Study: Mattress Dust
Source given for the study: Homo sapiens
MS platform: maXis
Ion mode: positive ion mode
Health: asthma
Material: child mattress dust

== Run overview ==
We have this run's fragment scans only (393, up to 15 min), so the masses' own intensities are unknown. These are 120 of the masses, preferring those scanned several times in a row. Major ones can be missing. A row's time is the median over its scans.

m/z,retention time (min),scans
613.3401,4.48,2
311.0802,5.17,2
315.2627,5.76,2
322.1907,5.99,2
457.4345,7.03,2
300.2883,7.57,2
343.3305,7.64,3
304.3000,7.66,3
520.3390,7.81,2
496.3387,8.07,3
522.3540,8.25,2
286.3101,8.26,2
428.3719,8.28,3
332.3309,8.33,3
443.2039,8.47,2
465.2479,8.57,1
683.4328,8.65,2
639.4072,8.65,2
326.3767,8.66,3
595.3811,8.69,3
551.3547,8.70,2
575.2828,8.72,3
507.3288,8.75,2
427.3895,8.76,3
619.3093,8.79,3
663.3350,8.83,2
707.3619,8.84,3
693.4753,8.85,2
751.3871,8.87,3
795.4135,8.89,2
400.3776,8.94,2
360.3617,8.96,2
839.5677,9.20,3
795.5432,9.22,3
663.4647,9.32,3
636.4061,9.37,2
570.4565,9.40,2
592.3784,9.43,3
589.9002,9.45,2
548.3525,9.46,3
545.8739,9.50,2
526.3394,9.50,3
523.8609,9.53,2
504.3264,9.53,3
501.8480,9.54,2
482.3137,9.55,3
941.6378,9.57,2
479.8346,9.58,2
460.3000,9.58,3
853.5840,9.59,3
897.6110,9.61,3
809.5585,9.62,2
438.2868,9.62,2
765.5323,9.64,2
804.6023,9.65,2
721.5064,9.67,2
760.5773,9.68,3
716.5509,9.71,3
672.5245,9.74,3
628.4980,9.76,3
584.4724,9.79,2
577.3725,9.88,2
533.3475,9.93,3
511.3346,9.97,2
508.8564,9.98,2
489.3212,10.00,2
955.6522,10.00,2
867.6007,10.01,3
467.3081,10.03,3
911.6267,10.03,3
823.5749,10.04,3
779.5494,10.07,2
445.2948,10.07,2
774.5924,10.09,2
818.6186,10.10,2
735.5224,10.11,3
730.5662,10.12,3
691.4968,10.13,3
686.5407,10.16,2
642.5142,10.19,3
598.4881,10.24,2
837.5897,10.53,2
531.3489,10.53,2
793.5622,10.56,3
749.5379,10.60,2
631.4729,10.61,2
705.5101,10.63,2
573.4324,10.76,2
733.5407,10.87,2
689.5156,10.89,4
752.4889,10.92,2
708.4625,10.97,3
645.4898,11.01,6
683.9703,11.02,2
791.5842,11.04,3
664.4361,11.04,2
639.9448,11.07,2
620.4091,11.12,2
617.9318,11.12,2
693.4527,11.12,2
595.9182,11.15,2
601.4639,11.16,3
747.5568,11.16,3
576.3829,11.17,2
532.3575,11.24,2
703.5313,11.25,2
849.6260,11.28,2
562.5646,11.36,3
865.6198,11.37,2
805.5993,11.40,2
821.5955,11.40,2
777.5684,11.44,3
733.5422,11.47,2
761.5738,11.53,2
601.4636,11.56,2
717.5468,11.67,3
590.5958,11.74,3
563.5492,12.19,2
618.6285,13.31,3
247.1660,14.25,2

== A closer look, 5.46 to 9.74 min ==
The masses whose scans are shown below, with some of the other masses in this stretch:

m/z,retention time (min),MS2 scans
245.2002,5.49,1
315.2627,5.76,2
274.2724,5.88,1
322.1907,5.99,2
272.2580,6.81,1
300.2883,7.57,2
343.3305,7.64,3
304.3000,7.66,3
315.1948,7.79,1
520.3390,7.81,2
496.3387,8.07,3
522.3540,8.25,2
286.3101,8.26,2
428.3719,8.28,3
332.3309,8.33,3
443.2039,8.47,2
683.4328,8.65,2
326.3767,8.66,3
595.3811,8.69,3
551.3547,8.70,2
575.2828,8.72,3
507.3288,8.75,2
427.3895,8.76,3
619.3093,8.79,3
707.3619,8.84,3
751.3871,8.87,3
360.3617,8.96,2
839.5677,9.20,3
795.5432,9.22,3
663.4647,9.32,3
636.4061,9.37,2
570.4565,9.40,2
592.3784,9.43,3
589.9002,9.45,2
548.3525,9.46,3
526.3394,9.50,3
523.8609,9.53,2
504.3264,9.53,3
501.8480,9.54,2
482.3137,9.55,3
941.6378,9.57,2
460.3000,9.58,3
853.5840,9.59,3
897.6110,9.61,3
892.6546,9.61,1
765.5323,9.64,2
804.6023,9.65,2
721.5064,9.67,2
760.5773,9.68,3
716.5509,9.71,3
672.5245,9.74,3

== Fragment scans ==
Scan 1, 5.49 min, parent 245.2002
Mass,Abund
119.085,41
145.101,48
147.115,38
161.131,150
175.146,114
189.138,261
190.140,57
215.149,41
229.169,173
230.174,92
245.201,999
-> Best structure, with high confidence: Xylometazoline, Cc1cc(C(C)(C)C)cc(C)c1CC1=NCCN1 (C16H24N2, [M+H]+).
Candidates for C16H24N2 [M+H]+, with the chance of each: Xylometazoline, Cc1cc(C(C)(C)C)cc(C)c1CC1=NCCN1: 100%; none of these: 0%

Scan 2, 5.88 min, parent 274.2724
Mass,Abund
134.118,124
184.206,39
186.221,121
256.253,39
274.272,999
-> C16H36NO2+; most likely C16H36NO2 as [M]+. No structure assigned.
Candidates for C16H36NO2 [M]+, with the chance of each: decyl-[2-(2-hydroxyethoxy)ethyl]-dimethylazanium, CCCCCCCCCC[N+](C)(C)CCOCCO: 19%; decyl-(2-hydroxy-3-methoxypropyl)-dimethylazanium, CCCCCCCCCC[N+](C)(C)CC(O)COC: 14%; CCCCCCCCCC[N+](C)(C)CCC(O)CO (in silico): 4%; none of these: 63%

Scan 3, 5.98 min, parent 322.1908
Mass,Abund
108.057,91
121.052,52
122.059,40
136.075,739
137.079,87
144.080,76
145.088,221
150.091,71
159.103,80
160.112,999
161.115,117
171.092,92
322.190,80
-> Composition C20H24N3O+; not identified further.

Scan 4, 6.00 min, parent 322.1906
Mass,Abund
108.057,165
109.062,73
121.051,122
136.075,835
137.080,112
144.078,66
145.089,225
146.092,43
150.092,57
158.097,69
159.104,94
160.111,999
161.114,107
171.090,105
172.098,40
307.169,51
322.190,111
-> Composition C20H24N3O+; not identified further. Class: Phenol ethers.

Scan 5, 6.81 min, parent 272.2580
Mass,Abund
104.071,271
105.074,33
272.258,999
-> Composition C16H34NO2+; not identified further.

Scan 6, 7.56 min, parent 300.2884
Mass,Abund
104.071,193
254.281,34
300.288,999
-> Composition C18H38NO2+; not identified further.

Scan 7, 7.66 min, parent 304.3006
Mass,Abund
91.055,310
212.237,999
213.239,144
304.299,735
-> Benzododecinium, CCCCCCCCCCCC[N+](C)(C)Cc1ccccc1 or a close isomer (C21H38N, [M]+).

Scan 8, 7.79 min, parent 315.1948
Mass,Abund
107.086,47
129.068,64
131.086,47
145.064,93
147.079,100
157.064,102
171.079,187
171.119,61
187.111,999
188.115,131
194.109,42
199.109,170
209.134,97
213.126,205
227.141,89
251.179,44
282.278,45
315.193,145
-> Putatively 1,4a-dimethyl-9-oxo-7-propan-2-yl-3,4,10,10a-tetrahydro-2H-phenanthrene-1-carboxylic acid (C20H26O3, [M+H]+): CC(C)c1ccc2c(c1)C(=O)CC1C(C)(C(=O)O)CCCC21C

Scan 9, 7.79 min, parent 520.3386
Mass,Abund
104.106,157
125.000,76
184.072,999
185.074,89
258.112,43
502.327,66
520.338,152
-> [M+H]+ of LPC 18:2, C26H50NO7P (rule-based lipid annotation).

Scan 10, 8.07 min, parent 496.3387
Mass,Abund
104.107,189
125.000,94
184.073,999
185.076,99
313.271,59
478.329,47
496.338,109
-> Level 3: LPC 16:0 | C24H50NO7P | [M+H]+.

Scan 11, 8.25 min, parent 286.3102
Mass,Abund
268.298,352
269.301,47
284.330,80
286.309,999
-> C18H40NO+; most likely C18H39NO as [M+H]+. No structure assigned.
Candidates for C18H39NO [M+H]+, with the chance of each: 1-(pentadecylamino)propan-2-ol, CCCCCCCCCCCCCCCNCC(C)O: 26%; none of these: 74%

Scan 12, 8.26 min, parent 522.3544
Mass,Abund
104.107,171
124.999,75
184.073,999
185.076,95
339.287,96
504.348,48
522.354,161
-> [M+H]+ of LPC 18:1, C26H52NO7P (rule-based lipid annotation). The chain is known only by its carbons and double bonds.

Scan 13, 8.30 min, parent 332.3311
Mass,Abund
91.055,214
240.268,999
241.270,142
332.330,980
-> Benzyl-dimethyl-tetradecylammonium, CCCCCCCCCCCCCC[N+](C)(C)Cc1ccccc1 or a close isomer (C23H42N, [M]+).

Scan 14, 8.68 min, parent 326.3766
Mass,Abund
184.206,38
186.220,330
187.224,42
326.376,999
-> Didecyl-dimethylammonium, CCCCCCCCCC[N+](C)(C)CCCCCCCCCC or a close isomer (C22H48N, [M]+).

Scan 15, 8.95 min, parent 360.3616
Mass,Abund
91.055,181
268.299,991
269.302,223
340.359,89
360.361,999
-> Cetalkonium, CCCCCCCCCCCCCCCC[N+](C)(C)Cc1ccccc1 or a close isomer (C25H46N, [M]+).

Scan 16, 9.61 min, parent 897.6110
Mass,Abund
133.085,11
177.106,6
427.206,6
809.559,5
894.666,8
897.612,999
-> Composition C44H90NaO16+; not identified further. This ion alone may not settle the call.

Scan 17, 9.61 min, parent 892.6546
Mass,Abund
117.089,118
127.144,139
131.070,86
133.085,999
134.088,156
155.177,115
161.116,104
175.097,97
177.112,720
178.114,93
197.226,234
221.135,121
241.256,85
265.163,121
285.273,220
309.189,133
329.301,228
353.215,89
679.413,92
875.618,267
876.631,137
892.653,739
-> C44H94NO16+; most likely C44H90O16 as [M+NH4]+. No structure assigned. Class: Organooxygen compounds.

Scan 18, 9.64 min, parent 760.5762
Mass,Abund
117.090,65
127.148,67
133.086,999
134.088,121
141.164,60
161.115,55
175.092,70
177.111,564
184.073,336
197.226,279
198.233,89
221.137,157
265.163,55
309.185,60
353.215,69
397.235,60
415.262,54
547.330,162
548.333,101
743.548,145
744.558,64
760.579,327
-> Precursor loses NH3 to 743.548. By mass alone: 141.164 C10H21+, 127.148 C9H19+.

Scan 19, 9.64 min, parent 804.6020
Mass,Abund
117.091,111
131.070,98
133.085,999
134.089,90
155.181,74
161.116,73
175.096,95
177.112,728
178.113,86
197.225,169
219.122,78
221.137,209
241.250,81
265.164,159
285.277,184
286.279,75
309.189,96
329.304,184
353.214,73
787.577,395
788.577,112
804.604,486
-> [M+NH4]+ of C40H82O14; a weak lead is CCCCCCCCCCCCCCOCCOCCOCCOCCOCCOCCOCCOCCOCCOCCOCCOCCOCCO or something close to it.
Candidates for C40H82O14 [M+NH4]+, with the chance of each: CCCCCCCCCCCCCCOCCOCCOCCOCCOCCOCCOCCOCCOCCOCCOCCOCCOCCO: 26%; none of these: 74%

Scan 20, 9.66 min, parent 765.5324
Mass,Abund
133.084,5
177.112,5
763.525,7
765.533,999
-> Best ion formula, uncertain: C38H78NaO13+. This ion alone may not settle the call.

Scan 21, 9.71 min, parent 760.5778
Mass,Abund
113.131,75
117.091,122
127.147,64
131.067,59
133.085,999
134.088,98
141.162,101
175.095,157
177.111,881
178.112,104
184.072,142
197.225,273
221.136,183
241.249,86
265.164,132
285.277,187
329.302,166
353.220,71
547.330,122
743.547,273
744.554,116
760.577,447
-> [M+NH4]+ of C38H78O13; a weak lead is CCCCCCCCCCCCCCOCCOCCOCCOCCOCCOCCOCCOCCOCCOCCOCCOCCO or something close to it.
Candidates for C38H78O13 [M+NH4]+, with the chance of each: CCCCCCCCCCCCCCOCCOCCOCCOCCOCCOCCOCCOCCOCCOCCOCCOCCO: 38%; none of these: 62%

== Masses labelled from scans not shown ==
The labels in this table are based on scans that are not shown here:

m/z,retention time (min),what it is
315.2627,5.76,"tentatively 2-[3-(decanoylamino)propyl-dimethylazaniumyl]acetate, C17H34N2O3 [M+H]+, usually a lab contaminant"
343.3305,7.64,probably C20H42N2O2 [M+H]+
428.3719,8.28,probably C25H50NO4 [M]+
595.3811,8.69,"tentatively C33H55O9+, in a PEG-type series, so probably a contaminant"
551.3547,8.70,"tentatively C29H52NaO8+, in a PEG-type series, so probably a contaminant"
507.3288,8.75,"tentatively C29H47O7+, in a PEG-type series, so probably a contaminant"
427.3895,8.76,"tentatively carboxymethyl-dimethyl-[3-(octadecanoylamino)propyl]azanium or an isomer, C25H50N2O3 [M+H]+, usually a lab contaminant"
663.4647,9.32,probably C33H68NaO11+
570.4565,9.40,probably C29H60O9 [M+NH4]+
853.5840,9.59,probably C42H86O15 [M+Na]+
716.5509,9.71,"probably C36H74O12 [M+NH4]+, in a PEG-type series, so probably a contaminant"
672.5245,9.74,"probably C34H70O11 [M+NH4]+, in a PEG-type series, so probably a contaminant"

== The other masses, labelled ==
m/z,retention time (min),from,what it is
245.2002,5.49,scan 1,"Xylometazoline, C16H24N2 [M+H]+"
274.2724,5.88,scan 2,probably C16H36NO2 [M]+
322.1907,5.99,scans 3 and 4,C20H24N3O+
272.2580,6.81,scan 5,C16H34NO2+
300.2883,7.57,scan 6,C18H38NO2+
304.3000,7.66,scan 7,"Benzododecinium or an isomer, C21H38N [M]+, usually a lab contaminant"
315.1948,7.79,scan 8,"putatively 1,4a-dimethyl-9-oxo-7-propan-2-yl-3,4,10,10a-tetrahydro-2H-phenanthrene-1-carboxylic acid, C20H26O3 [M+H]+"
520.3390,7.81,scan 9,"LPC 18:2, C26H50NO7P [M+H]+"
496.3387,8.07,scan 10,"LPC 16:0, C24H50NO7P [M+H]+"
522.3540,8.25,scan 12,"LPC 18:1, C26H52NO7P [M+H]+"
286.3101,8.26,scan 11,probably C18H39NO [M+H]+
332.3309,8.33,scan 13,"Benzyl-dimethyl-tetradecylammonium or an isomer, C23H42N [M]+, usually a lab contaminant"
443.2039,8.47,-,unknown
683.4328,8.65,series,"likely an ethoxylated polymer, one of a series 44.026 Da apart in neutral mass"
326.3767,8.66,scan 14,"Didecyl-dimethylammonium or an isomer, C22H48N [M]+, usually a lab contaminant"
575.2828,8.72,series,"likely an ethoxylated polymer, one of a series 44.026 Da apart in neutral mass"
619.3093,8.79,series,"likely an ethoxylated polymer, one of a series 44.026 Da apart in neutral mass"
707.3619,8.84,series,"likely an ethoxylated polymer, one of a series 44.026 Da apart in neutral mass"
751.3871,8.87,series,"likely an ethoxylated polymer, one of a series 44.026 Da apart in neutral mass"
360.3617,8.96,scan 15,"Cetalkonium or an isomer, C25H46N [M]+, usually a lab contaminant"
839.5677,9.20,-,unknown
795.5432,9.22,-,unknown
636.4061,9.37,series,"likely an ethoxylated polymer, one of a series 44.026 Da apart in neutral mass"
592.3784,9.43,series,"likely an ethoxylated polymer, one of a series 44.026 Da apart in neutral mass"
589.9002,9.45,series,"likely an ethoxylated polymer, one of a series 44.026 Da apart in neutral mass"
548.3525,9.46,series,"likely an ethoxylated polymer, one of a series 44.026 Da apart in neutral mass"
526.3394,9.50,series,"likely an ethoxylated polymer, one of a series 44.026 Da apart in neutral mass"
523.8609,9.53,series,"likely an ethoxylated polymer, one of a series 44.026 Da apart in neutral mass"
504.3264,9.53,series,"likely an ethoxylated polymer, one of a series 44.026 Da apart in neutral mass"
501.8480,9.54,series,"likely an ethoxylated polymer, one of a series 44.026 Da apart in neutral mass"
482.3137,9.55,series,"likely an ethoxylated polymer, one of a series 44.026 Da apart in neutral mass"
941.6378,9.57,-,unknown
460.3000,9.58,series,"likely an ethoxylated polymer, one of a series 44.026 Da apart in neutral mass"
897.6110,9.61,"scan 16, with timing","probably [M+Na]+ of the molecule that gives 892.6546 (C44H90O16), in a PEG-type series, so probably a contaminant"
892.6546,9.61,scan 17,"probably C44H90O16 [M+NH4]+, in a PEG-type series, so probably a contaminant"
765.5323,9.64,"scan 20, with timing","probably [M+Na]+ of the molecule that gives 760.5773 (C38H78O13), usually a lab contaminant"
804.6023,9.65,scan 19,"tentatively CCCCCCCCCCCCCCOCCOCCOCCOCCOCCOCCOCCOCCOCCOCCOCCOCCOCCO or an isomer, C40H82O14 [M+NH4]+, usually a lab contaminant"
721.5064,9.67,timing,"probably [M+Na]+ of the molecule that gives 716.5509 (C36H74O12), in a PEG-type series, so probably a contaminant"
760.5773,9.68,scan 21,"tentatively CCCCCCCCCCCCCCOCCOCCOCCOCCOCCOCCOCCOCCOCCOCCOCCOCCO or an isomer, C38H78O13 [M+NH4]+, usually a lab contaminant"

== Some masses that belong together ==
- At 9.61 min, 2 masses probably come from one molecule, C44H90O16, in a PEG-type series, so probably a contaminant: 892.6546 [M+NH4]+ and 897.6110 [M+Na]+.
- At 9.68 min, 2 masses probably come from one molecule, tentatively CCCCCCCCCCCCCCOCCOCCOCCOCCOCCOCCOCCOCCOCCOCCOCCOCCO or an isomer (C38H78O13), usually a lab contaminant: 760.5773 [M+NH4]+ and 765.5323 [M+Na]+.
- At 9.71 min, 2 masses probably come from one molecule, C36H74O12, in a PEG-type series, so probably a contaminant: 716.5509 [M+NH4]+ and 721.5064 [M+Na]+.